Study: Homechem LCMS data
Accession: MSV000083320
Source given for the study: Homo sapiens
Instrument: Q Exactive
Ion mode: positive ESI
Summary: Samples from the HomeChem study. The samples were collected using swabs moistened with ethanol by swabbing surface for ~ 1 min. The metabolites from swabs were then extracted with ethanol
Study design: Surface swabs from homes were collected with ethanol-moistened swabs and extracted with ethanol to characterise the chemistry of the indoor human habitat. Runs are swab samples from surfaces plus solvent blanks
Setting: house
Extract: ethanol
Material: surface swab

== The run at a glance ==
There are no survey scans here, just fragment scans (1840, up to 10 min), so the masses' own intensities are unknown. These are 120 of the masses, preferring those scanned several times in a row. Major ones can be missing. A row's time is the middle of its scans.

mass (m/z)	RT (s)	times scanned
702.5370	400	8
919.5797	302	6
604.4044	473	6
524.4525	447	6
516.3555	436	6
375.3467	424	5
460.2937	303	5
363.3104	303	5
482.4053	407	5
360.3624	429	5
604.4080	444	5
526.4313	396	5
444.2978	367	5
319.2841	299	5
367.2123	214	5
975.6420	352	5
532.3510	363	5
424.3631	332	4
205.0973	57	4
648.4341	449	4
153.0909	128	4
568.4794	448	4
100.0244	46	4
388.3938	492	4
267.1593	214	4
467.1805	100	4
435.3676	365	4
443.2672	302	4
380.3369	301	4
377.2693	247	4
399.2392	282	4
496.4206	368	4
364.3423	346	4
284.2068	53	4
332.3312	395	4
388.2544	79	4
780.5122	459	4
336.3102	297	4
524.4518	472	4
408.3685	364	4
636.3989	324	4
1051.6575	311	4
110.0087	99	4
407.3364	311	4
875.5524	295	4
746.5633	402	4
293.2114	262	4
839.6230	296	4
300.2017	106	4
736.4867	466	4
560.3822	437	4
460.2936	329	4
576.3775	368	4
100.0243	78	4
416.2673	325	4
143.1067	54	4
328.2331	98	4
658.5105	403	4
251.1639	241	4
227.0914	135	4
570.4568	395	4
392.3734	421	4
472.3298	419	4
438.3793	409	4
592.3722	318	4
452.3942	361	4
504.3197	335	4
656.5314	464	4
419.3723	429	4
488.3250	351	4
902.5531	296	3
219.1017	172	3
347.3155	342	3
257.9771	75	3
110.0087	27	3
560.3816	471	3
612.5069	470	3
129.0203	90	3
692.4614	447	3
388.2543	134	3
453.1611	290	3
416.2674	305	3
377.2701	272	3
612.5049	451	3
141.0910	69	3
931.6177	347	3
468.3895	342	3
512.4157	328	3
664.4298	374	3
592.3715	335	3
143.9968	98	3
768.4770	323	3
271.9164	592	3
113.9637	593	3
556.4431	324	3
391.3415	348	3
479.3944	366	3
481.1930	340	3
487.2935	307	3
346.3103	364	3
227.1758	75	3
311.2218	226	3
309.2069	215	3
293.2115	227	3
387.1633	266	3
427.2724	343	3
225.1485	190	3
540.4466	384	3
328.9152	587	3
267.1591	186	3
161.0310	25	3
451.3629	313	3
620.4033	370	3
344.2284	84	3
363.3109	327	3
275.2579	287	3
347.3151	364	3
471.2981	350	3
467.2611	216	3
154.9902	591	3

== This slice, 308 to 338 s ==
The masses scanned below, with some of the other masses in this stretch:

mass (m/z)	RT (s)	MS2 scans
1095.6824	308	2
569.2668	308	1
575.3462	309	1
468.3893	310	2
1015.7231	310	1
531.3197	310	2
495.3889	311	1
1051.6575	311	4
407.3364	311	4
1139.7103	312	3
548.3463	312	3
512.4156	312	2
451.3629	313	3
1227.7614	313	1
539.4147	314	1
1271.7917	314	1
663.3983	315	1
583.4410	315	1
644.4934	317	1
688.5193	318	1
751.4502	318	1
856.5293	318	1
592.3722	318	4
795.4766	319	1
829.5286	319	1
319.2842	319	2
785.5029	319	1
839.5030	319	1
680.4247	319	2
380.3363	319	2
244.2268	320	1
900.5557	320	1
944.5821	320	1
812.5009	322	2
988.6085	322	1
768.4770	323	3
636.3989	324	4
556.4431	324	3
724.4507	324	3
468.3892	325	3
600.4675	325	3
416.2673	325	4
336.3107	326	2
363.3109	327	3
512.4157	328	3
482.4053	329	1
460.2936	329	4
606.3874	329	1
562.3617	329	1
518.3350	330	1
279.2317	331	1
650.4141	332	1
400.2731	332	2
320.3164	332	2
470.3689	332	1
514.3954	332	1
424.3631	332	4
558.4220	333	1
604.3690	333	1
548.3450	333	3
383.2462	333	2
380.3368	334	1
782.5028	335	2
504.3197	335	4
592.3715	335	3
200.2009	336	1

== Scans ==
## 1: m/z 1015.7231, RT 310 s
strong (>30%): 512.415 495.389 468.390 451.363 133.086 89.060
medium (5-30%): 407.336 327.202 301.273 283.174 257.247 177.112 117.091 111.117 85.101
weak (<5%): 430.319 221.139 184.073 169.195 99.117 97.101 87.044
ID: Small ions: 117.091 C6H13O2+, 111.117 C8H15+, 89.060 C4H9O2+, 85.101 C6H13+. Commonly read as 89.060 (polyethylene glycol unit), though other structures fit.

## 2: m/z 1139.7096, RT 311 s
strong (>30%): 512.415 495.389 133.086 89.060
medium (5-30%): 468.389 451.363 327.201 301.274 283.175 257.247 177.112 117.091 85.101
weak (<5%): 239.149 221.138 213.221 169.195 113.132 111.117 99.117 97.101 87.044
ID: Small ions: 117.091 C6H13O2+, 89.060 C4H9O2+, 85.101 C6H13+. Commonly read as 89.060 (polyethylene glycol unit), though other structures fit.

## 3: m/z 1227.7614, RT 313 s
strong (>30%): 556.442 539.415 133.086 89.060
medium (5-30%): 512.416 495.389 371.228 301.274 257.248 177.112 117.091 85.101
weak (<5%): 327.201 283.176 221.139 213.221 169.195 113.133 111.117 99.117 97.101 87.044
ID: Small ions: 117.091 C6H13O2+, 89.060 C4H9O2+, 85.101 C6H13+. Commonly read as 89.060 (polyethylene glycol unit), though other structures fit.

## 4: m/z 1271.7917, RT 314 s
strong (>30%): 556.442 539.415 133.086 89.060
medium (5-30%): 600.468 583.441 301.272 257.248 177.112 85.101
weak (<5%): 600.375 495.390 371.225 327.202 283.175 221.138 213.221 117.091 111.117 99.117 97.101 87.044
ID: Small ions: 89.060 C4H9O2+, 85.101 C6H13+. Commonly read as 89.060 (polyethylene glycol unit), though other structures fit.

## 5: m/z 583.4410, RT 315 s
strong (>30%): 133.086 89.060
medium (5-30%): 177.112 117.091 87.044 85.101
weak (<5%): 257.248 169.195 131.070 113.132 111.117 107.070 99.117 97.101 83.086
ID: [M+H]+ of C30H62O10: Polidocanol, CCCCCCCCCCCCOCCOCCOCCOCCOCCOCCOCCOCCOCCO, or an isomer much like it. Class: Organooxygen compounds.
Peak assignments:
  85.101 C6H13+
  87.044 C4H7O2+
  89.060 C4H9O2+
  117.091 C6H13O2+
  177.112 C8H17O4+
Possible structures for C30H62O10 [M+H]+ (probability):
  0.41 Polidocanol, CCCCCCCCCCCCOCCOCCOCCOCCOCCOCCOCCOCCOCCO
  0.59 something else

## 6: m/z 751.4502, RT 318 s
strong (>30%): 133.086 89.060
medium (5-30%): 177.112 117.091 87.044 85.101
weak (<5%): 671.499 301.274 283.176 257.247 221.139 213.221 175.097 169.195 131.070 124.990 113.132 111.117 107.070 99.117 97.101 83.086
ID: Tentatively CCCCCCCCCCCCOCCOCCOCCOCCOCCOCCOCCOCCOCCOCCOCCOS(=O)(=O)O or a related isomer (C34H70O15S, [M+H]+).
Peak assignments:
  85.101 C6H13+
  87.044 C4H7O2+
  89.060 C4H9O2+
  117.091 C6H13O2+
  177.112 C8H17O4+
  257.247 C16H33O2+
Possible structures for C34H70O15S [M+H]+ (probability):
  0.38 CCCCCCCCCCCCOCCOCCOCCOCCOCCOCCOCCOCCOCCOCCOCCOS(=O)(=O)O
  0.62 something else

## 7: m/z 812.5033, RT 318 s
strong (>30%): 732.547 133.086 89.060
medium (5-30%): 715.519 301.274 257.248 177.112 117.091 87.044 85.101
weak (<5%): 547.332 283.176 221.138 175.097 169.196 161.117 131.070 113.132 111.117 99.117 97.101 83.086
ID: Tentatively CCCCCCCCCCCCOCCOCCOCCOCCOCCOCCOCCOCCOCCOCCOCCOCCOS(=O)(=O)O or a related isomer (C36H74O16S, [M+NH4]+).
Peak assignments:
  85.101 C6H13+
  87.044 C4H7O2+
  89.060 C4H9O2+
  117.091 C6H13O2+
  177.112 C8H17O4+
  257.248 C16H33O2+
  301.274 C18H37O3+
  715.519 C36H75O13+ loss of H3NO3S

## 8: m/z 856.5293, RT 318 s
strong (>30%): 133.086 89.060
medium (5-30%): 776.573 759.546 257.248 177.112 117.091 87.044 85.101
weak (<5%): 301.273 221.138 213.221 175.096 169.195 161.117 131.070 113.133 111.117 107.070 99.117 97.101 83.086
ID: Tentatively CCCCCCCCCCCCOCCOCCOCCOCCOCCOCCOCCOCCOCCOCCOCCOCCOCCOS(=O)(=O)O or a related isomer (C38H78O17S, [M+NH4]+).
Peak assignments:
  85.101 C6H13+
  87.044 C4H7O2+
  89.060 C4H9O2+
  117.091 C6H13O2+
  177.112 C8H17O4+
  257.248 C16H33O2+
  759.546 C38H79O14+ loss of H3NO3S

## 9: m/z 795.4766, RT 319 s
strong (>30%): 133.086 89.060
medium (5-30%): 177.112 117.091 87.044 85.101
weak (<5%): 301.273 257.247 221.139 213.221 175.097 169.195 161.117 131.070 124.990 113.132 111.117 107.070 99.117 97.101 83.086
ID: Elutes with scan 7, and the two masses fit one molecule, C36H74O16S, as [M+NH4]+ there and [M+H]+ here. So this ion is probably C36H75O16S+.
Peak assignments:
  85.101 C6H13+
  87.044 C4H7O2+
  89.060 C4H9O2+
  97.101 C7H13+
  117.091 C6H13O2+
  177.112 C8H17O4+
  257.247 C16H33O2+

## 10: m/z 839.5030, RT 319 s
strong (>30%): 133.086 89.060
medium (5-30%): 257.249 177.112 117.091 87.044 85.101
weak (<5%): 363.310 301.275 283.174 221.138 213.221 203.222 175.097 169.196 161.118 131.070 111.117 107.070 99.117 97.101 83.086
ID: Comes out with scan 8, and the two masses fit one molecule, C38H78O17S, as [M+NH4]+ there and [M+H]+ here. Going by this scan only: Small ions: 117.091 C6H13O2+, 89.060 C4H9O2+, 87.044 C4H7O2+, 85.101 C6H13+. Commonly read as 89.060 (polyethylene glycol unit), though other structures fit.

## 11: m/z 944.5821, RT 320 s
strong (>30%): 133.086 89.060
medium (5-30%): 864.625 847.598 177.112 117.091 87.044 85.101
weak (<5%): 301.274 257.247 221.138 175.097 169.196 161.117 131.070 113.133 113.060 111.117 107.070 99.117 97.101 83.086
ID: Mass differences fit SO3 to 864.625. Small ions: 117.091 C6H13O2+, 89.060 C4H9O2+, 87.044 C4H7O2+, 85.101 C6H13+. Commonly read as 89.060 (polyethylene glycol unit), though other structures fit.

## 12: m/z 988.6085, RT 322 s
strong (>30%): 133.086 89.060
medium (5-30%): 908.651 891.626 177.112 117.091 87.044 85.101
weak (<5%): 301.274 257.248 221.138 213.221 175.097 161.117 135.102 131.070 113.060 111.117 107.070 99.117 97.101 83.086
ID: Mass differences fit SO3 to 908.651. Small ions: 117.091 C6H13O2+, 89.060 C4H9O2+, 87.044 C4H7O2+, 85.101 C6H13+. Commonly read as 89.060 (polyethylene glycol unit), though other structures fit.

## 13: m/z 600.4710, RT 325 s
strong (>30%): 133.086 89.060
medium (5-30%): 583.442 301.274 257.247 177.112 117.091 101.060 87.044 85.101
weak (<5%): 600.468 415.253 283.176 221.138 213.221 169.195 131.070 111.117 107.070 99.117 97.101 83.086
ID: Small ions: 117.091 C6H13O2+, 101.060 C5H9O2+, 89.060 C4H9O2+, 87.044 C4H7O2+, 85.101 C6H13+. Commonly read as 89.060 (polyethylene glycol unit), though other structures fit.

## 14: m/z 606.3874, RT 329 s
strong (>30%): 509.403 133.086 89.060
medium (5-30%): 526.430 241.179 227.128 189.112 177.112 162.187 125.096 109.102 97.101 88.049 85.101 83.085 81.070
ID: Likely formula C27H56O11S ([M+NH4]+, ion C27H60NO11S+). Class: Organic sulfuric acids and derivatives.
Peak assignments:
  81.070 C6H9+
  83.085 C6H11+
  85.101 C6H13+
  89.060 C4H9O2+
  97.101 C7H13+
  109.102 C8H13+
  125.096 C8H13O+
  177.112 C8H17O4+
  189.112 C9H17O4+
  227.128 C12H19O4+
  241.179 C14H25O3+
Possible structures for C27H56O11S [M+NH4]+ (probability):
  0.47 CCCCCCCCCCCCCOCCOCCOCCOCCOCCOCCOCCOS(=O)(=O)O
  0.53 something else

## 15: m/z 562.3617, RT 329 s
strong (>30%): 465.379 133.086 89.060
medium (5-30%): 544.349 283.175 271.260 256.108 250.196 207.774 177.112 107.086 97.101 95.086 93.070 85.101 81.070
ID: Likely formula C25H52O10S ([M+NH4]+, ion C25H56NO10S+). Class: Organic sulfuric acids and derivatives.
Peak assignments:
  81.070 C6H9+
  85.101 C6H13+
  89.060 C4H9O2+
  93.070 C7H9+
  95.086 C7H11+
  97.101 C7H13+
  107.086 C8H11+
  177.112 C8H17O4+
  283.175 C12H27O7+
  465.379 C25H53O7+ loss of H3NO3S
Possible structures for C25H52O10S [M+NH4]+ (probability):
  0.47 CCCCCCCCCCCCCOCCOCCOCCOCCOCCOCCOS(=O)(=O)O
  0.53 something else

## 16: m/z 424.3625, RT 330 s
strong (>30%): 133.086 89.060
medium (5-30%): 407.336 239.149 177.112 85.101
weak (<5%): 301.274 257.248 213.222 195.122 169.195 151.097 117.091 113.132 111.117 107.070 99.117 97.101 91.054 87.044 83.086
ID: [M+NH4]+ of C22H46O6; probably Laureth-5, CCCCCCCCCCCCOCCOCCOCCOCCOCCO or a near isomer. Class: Organooxygen compounds.
Peak assignments:
  85.101 C6H13+
  239.149 C10H23O6+ loss of C12H27N
  407.336 C22H47O6+ loss of NH3

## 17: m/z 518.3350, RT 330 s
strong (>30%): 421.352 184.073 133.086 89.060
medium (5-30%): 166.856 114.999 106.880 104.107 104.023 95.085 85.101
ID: Small ions: 104.107 C5H14NO+, 95.085 C7H11+, 89.060 C4H9O2+, 85.101 C6H13+. Commonly read as 104.107 (choline), 89.060 (polyethylene glycol unit), though other structures fit.

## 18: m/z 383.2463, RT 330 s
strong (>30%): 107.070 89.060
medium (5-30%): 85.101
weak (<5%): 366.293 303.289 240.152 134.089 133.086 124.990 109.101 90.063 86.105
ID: Tentatively 2-(2-tetradecoxyethoxy)ethyl hydrogen sulfate, CCCCCCCCCCCCCCOCCOCCOS(=O)(=O)O or a related isomer (C18H38O6S, [M+H]+). Class: Organic sulfuric acids and derivatives.
Peak assignments:
  85.101 C6H13+
  89.060 C4H9O2+
  107.070 C4H11O3+

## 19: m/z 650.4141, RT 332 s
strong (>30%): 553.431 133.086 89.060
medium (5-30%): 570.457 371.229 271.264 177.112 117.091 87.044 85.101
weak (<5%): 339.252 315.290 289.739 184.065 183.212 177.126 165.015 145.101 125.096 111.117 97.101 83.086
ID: Tentatively CCCCCCCCCCCCCOCCOCCOCCOCCOCCOCCOCCOCCOS(=O)(=O)O or a related isomer (C29H60O12S, [M+NH4]+). Class: Organic sulfuric acids and derivatives.
Peak assignments:
  85.101 C6H13+
  87.044 C4H7O2+
  89.060 C4H9O2+
  97.101 C7H13+
  117.091 C6H13O2+
  125.096 C8H13O+
  177.112 C8H17O4+
  271.264 C17H35O2+
  315.290 C19H39O3+
  553.431 C29H61O9+ loss of H3NO3S
Possible structures for C29H60O12S [M+NH4]+ (probability):
  0.40 CCCCCCCCCCCCCOCCOCCOCCOCCOCCOCCOCCOCCOS(=O)(=O)O
  0.60 something else

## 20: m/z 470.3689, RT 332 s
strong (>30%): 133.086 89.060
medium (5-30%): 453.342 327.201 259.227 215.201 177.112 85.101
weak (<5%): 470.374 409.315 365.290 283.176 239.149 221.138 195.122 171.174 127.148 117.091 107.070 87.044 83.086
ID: Tentatively CCCCCCCCCOCCOCCOCCOCCOCCOCCOCCO (C23H48O8, [M+NH4]+). Class: Organooxygen compounds.
Peak assignments:
  85.101 C6H13+
  89.060 C4H9O2+
  117.091 C6H13O2+
  171.174 C11H23O+
  177.112 C8H17O4+
  215.201 C13H27O2+
  327.201 C14H31O8+ loss of C9H21N
  453.342 C23H49O8+ loss of NH3
  470.374 C23H52NO8+ precursor
Possible structures for C23H48O8 [M+NH4]+ (probability):
  0.62 CCCCCCCCCOCCOCCOCCOCCOCCOCCOCCO
  0.38 something else

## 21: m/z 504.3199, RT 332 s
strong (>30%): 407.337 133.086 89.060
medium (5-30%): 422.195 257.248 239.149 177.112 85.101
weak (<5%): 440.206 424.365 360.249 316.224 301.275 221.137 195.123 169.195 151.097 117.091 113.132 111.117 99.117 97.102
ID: [M+NH4]+ of C22H46O9S; probably C12-alkyl-5-ethoxy-sulfate, CCCCCCCCCCCCOCCOCCOCCOCCOCCOS(=O)(=O)O or a near isomer. Class: Organic sulfuric acids and derivatives.
Peak assignments:
  85.101 C6H13+
  89.060 C4H9O2+
  177.112 C8H17O4+
  239.149 C10H23O6+
  257.248 C16H33O2+
  407.337 C22H47O6+ loss of H3NO3S

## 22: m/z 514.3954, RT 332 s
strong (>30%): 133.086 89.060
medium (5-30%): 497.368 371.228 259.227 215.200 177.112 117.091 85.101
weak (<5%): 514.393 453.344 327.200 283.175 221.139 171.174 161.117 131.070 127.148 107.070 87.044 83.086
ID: Tentatively CCCCCCCCCOCCOCCOCCOCCOCCOCCOCCOCCO (C25H52O9, [M+NH4]+). Class: Organooxygen compounds.
Peak assignments:
  85.101 C6H13+
  87.044 C4H7O2+
  89.060 C4H9O2+
  117.091 C6H13O2+
  177.112 C8H17O4+
  215.200 C13H27O2+
  259.227 C15H31O3+
  371.228 C16H35O9+ loss of C9H21N
  497.368 C25H53O9+ loss of NH3
  514.393 C25H56NO9+ precursor
Possible structures for C25H52O9 [M+NH4]+ (probability):
  0.65 CCCCCCCCCOCCOCCOCCOCCOCCOCCOCCOCCO
  0.35 something else

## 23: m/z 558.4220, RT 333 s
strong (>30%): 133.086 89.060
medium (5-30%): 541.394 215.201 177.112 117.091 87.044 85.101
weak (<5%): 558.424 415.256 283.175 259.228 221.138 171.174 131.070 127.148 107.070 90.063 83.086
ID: Tentatively CCCCCCCCCOCCOCCOCCOCCOCCOCCOCCOCCOCCO (C27H56O10, [M+NH4]+). Class: Organooxygen compounds.
Peak assignments:
  85.101 C6H13+
  87.044 C4H7O2+
  89.060 C4H9O2+
  117.091 C6H13O2+
  177.112 C8H17O4+
  215.201 C13H27O2+
  541.394 C27H57O10+ loss of NH3
  558.424 C27H60NO10+ precursor
Possible structures for C27H56O10 [M+NH4]+ (probability):
  0.70 CCCCCCCCCOCCOCCOCCOCCOCCOCCOCCOCCOCCO
  0.30 something else

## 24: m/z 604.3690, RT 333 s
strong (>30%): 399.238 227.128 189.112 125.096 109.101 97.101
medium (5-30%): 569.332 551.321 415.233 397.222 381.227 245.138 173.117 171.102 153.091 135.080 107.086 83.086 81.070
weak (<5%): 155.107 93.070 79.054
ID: Tentative composition C30H54NO11+.
Peak assignments:
  79.054 C6H7+
  81.070 C6H9+
  83.086 C6H11+
  93.070 C7H9+
  97.101 C7H13+
  107.086 C8H11+
  109.101 C8H13+
  125.096 C8H13O+
  135.080 C9H11O+
  153.091 C9H13O2+
  155.107 C9H15O2+
  171.102 C9H15O3+
  173.117 C9H17O3+
  189.112 C9H17O4+
  227.128 C12H19O4+
  245.138 C12H21O5+
  381.227 C21H33O6+
  397.222 C21H33O7+
  399.238 C21H35O7+
  415.233 C21H35O8+ loss of C9H19NO3
  551.321 C30H47O9+ loss of 2 H2O + NH3
  569.332 C30H49O10+ loss of H2O + NH3

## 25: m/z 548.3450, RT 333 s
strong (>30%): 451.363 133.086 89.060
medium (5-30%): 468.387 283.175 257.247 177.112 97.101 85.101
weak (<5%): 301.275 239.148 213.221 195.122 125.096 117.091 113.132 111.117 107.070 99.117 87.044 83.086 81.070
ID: Tentatively CCCCCCCCCCCCOCCOCCOCCOCCOCCOCCOS(=O)(=O)O or a related isomer (C24H50O10S, [M+NH4]+). Class: Organic sulfuric acids and derivatives.
Peak assignments:
  85.101 C6H13+
  89.060 C4H9O2+
  97.101 C7H13+
  177.112 C8H17O4+
  257.247 C16H33O2+
  283.175 C12H27O7+
  451.363 C24H51O7+ loss of H3NO3S

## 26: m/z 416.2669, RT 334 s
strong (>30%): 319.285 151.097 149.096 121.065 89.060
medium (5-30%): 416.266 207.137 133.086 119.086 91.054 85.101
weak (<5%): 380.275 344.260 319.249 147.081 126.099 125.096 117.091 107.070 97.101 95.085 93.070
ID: Tentatively 2-[2-(2-dodecoxyethoxy)ethoxy]ethyl hydrogen sulfate, CCCCCCCCCCCCOCCOCCOCCOS(=O)(=O)O or a related isomer (C18H38O7S, [M+NH4]+). Class: Organic sulfuric acids and derivatives. This scan alone may not settle the call.
Peak assignments:
  85.101 C6H13+
  89.060 C4H9O2+
  91.054 C7H7+
  93.070 C7H9+
  97.101 C7H13+
  119.086 C9H11+
  121.065 C8H9O+
  125.096 C8H13O+
  149.096 C10H13O+
  151.097 C6H15O4+
  207.137 C13H19O2+
  319.285 C18H39O4+ loss of H3NO3S
  416.266 C18H42NO7S+ precursor

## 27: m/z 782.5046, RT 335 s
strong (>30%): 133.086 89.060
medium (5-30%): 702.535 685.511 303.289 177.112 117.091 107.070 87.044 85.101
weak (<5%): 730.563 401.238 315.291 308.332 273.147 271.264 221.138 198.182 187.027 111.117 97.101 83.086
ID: Small ions: 117.091 C6H13O2+, 107.070 C4H11O3+, 89.060 C4H9O2+, 87.044 C4H7O2+, 85.101 C6H13+. Commonly read as 89.060 (polyethylene glycol unit), though other structures fit.

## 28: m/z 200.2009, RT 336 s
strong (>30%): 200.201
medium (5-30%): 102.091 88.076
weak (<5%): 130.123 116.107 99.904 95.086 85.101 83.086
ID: [M+H]+ of C12H25NO; probably Dodecanamide, CCCCCCCCCCCC(N)=O or a near isomer. Class: Fatty Acyls.
Peak assignments:
  83.086 C6H11+ loss of C6H15NO
  85.101 C6H13+ loss of C6H13NO
  88.076 C4H10NO+ loss of C8H16
  95.086 C7H11+
  102.091 C5H12NO+ loss of C7H14
  116.107 C6H14NO+ loss of C6H12
  130.123 C7H16NO+ loss of C5H10
  200.201 C12H26NO+ precursor

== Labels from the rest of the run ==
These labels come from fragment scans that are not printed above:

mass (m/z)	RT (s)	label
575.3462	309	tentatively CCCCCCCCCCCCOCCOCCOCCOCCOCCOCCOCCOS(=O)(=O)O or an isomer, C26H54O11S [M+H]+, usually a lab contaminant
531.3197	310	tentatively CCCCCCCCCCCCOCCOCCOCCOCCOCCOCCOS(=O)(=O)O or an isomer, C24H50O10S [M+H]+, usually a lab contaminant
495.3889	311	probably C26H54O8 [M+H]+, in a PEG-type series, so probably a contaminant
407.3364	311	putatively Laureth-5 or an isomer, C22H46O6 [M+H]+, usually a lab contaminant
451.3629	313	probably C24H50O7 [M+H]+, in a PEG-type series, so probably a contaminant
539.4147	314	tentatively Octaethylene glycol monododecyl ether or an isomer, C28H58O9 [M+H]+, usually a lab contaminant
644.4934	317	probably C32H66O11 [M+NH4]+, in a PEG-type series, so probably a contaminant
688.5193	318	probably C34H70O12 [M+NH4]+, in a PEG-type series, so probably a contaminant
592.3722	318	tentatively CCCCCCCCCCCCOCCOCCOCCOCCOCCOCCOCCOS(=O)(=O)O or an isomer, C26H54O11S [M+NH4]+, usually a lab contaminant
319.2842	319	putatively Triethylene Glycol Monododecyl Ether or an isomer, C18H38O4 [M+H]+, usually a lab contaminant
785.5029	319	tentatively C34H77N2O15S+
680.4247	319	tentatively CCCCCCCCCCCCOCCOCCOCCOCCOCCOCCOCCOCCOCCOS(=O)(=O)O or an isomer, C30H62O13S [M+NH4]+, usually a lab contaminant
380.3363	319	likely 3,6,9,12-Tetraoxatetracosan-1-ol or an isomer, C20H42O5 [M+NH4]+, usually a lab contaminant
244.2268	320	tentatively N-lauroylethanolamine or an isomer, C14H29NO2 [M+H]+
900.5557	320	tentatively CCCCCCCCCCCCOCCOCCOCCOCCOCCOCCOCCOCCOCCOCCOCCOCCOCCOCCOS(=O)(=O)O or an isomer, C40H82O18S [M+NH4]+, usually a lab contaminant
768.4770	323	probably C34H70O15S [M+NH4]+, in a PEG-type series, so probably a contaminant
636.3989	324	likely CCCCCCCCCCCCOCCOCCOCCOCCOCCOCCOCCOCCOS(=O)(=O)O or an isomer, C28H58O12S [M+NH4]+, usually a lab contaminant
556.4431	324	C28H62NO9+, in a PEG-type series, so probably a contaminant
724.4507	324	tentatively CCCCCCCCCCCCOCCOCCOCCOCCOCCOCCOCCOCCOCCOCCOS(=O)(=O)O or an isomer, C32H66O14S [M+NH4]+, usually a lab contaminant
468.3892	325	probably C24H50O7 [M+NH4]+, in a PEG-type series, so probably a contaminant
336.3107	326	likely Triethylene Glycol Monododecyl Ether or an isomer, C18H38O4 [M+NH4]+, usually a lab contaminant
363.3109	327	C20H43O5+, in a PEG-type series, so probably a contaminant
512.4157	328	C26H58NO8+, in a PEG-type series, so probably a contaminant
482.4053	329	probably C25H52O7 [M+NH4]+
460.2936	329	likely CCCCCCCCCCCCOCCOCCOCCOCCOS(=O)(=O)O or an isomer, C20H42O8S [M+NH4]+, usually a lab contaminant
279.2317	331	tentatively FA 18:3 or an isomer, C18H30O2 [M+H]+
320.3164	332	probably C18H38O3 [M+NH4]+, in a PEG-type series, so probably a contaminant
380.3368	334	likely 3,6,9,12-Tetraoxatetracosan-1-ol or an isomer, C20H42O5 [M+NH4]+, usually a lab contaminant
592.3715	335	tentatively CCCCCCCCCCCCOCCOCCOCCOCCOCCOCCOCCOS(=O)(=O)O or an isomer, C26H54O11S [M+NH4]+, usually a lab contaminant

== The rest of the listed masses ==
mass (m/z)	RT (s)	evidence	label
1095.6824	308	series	probably an ethoxylated polymer, one of a series 44.026 Da apart in neutral mass
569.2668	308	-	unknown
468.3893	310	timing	probably [M+NH4]+ of the molecule that gives 451.3629 (C24H50O7), in a PEG-type series, so probably a contaminant
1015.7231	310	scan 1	unknown
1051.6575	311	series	probably an ethoxylated polymer, one of a series 44.026 Da apart in neutral mass
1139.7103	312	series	probably an ethoxylated polymer, one of a series 44.026 Da apart in neutral mass
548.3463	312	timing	probably [M+NH4]+ of the molecule that gives 531.3197 (tentatively CCCCCCCCCCCCOCCOCCOCCOCCOCCOCCOS(=O)(=O)O or an isomer), usually a lab contaminant
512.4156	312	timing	probably [M+NH4]+ of the molecule that gives 495.3889 (C26H54O8), in a PEG-type series, so probably a contaminant
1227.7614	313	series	probably an ethoxylated polymer, one of a series 44.026 Da apart in neutral mass
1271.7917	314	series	probably an ethoxylated polymer, one of a series 44.026 Da apart in neutral mass
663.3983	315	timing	probably [M+H]+ of the molecule that gives 680.4247 (C30H62O13S), usually a lab contaminant
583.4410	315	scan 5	Polidocanol or an isomer, C30H62O10 [M+H]+, usually a lab contaminant
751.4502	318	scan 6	tentatively CCCCCCCCCCCCOCCOCCOCCOCCOCCOCCOCCOCCOCCOCCOCCOS(=O)(=O)O or an isomer, C34H70O15S [M+H]+, usually a lab contaminant
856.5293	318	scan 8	tentatively CCCCCCCCCCCCOCCOCCOCCOCCOCCOCCOCCOCCOCCOCCOCCOCCOCCOS(=O)(=O)O or an isomer, C38H78O17S [M+NH4]+, usually a lab contaminant
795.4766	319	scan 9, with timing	probably [M+H]+ of the molecule that gives 812.5009 (C36H74O16S), usually a lab contaminant
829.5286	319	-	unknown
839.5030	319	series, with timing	probably [M+H]+ of the molecule that gives 856.5293 (C38H78O17S), usually a lab contaminant
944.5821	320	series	probably an ethoxylated polymer, one of a series 44.026 Da apart in neutral mass
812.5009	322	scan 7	tentatively CCCCCCCCCCCCOCCOCCOCCOCCOCCOCCOCCOCCOCCOCCOCCOCCOS(=O)(=O)O or an isomer, C36H74O16S [M+NH4]+, usually a lab contaminant
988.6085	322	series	probably an ethoxylated polymer, one of a series 44.026 Da apart in neutral mass
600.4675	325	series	probably an ethoxylated polymer, one of a series 44.026 Da apart in neutral mass
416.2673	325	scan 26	tentatively 2-[2-(2-dodecoxyethoxy)ethoxy]ethyl hydrogen sulfate or an isomer, C18H38O7S [M+NH4]+, usually a lab contaminant
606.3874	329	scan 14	probably C27H56O11S [M+NH4]+
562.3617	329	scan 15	probably C25H52O10S [M+NH4]+
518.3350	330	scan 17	unknown
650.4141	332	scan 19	tentatively CCCCCCCCCCCCCOCCOCCOCCOCCOCCOCCOCCOCCOS(=O)(=O)O or an isomer, C29H60O12S [M+NH4]+, usually a lab contaminant
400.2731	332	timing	probably [M+NH4]+ of the molecule that gives 383.2462 (C18H38O6S), usually a lab contaminant
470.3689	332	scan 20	tentatively CCCCCCCCCOCCOCCOCCOCCOCCOCCOCCO, C23H48O8 [M+NH4]+, usually a lab contaminant
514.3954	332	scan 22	tentatively CCCCCCCCCOCCOCCOCCOCCOCCOCCOCCOCCO, C25H52O9 [M+NH4]+, usually a lab contaminant
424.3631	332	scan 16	likely Laureth-5 or an isomer, C22H46O6 [M+NH4]+, usually a lab contaminant
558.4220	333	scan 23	tentatively CCCCCCCCCOCCOCCOCCOCCOCCOCCOCCOCCOCCO, C27H56O10 [M+NH4]+, usually a lab contaminant
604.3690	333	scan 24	tentatively C30H54NO11+
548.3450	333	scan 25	tentatively CCCCCCCCCCCCOCCOCCOCCOCCOCCOCCOS(=O)(=O)O or an isomer, C24H50O10S [M+NH4]+, usually a lab contaminant
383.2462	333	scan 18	tentatively 2-(2-tetradecoxyethoxy)ethyl hydrogen sulfate or an isomer, C18H38O6S [M+H]+, usually a lab contaminant
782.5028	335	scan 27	unknown
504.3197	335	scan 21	likely C12-alkyl-5-ethoxy-sulfate or an isomer, C22H46O9S [M+NH4]+, usually a lab contaminant
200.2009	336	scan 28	likely Dodecanamide or an isomer, C12H25NO [M+H]+, usually a lab contaminant

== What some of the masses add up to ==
- At 310 s, 2 masses probably come from one molecule, tentatively CCCCCCCCCCCCOCCOCCOCCOCCOCCOCCOS(=O)(=O)O or an isomer (C24H50O10S), usually a lab contaminant: 531.3197 [M+H]+ and 548.3463 [M+NH4]+.
- At 311 s, 2 masses probably come from one molecule, C26H54O8, in a PEG-type series, so probably a contaminant: 495.3889 [M+H]+ and 512.4156 [M+NH4]+.
- At 313 s, 2 masses probably come from one molecule, C24H50O7, in a PEG-type series, so probably a contaminant: 451.3629 [M+H]+ and 468.3893 [M+NH4]+.
- At 318 s, 2 masses probably come from one molecule, tentatively CCCCCCCCCCCCOCCOCCOCCOCCOCCOCCOCCOCCOCCOCCOCCOCCOCCOS(=O)(=O)O or an isomer (C38H78O17S), usually a lab contaminant: 856.5293 [M+NH4]+ and 839.5030 [M+H]+.
- At 319 s, 2 masses probably come from one molecule, tentatively CCCCCCCCCCCCOCCOCCOCCOCCOCCOCCOCCOCCOCCOS(=O)(=O)O or an isomer (C30H62O13S), usually a lab contaminant: 680.4247 [M+NH4]+ and 663.3983 [M+H]+.
- At 322 s, 2 masses probably come from one molecule, tentatively CCCCCCCCCCCCOCCOCCOCCOCCOCCOCCOCCOCCOCCOCCOCCOCCOS(=O)(=O)O or an isomer (C36H74O16S), usually a lab contaminant: 812.5009 [M+NH4]+ and 795.4766 [M+H]+.
- At 333 s, 2 masses probably come from one molecule, tentatively 2-(2-tetradecoxyethoxy)ethyl hydrogen sulfate or an isomer (C18H38O6S), usually a lab contaminant: 383.2462 [M+H]+ and 400.2731 [M+NH4]+.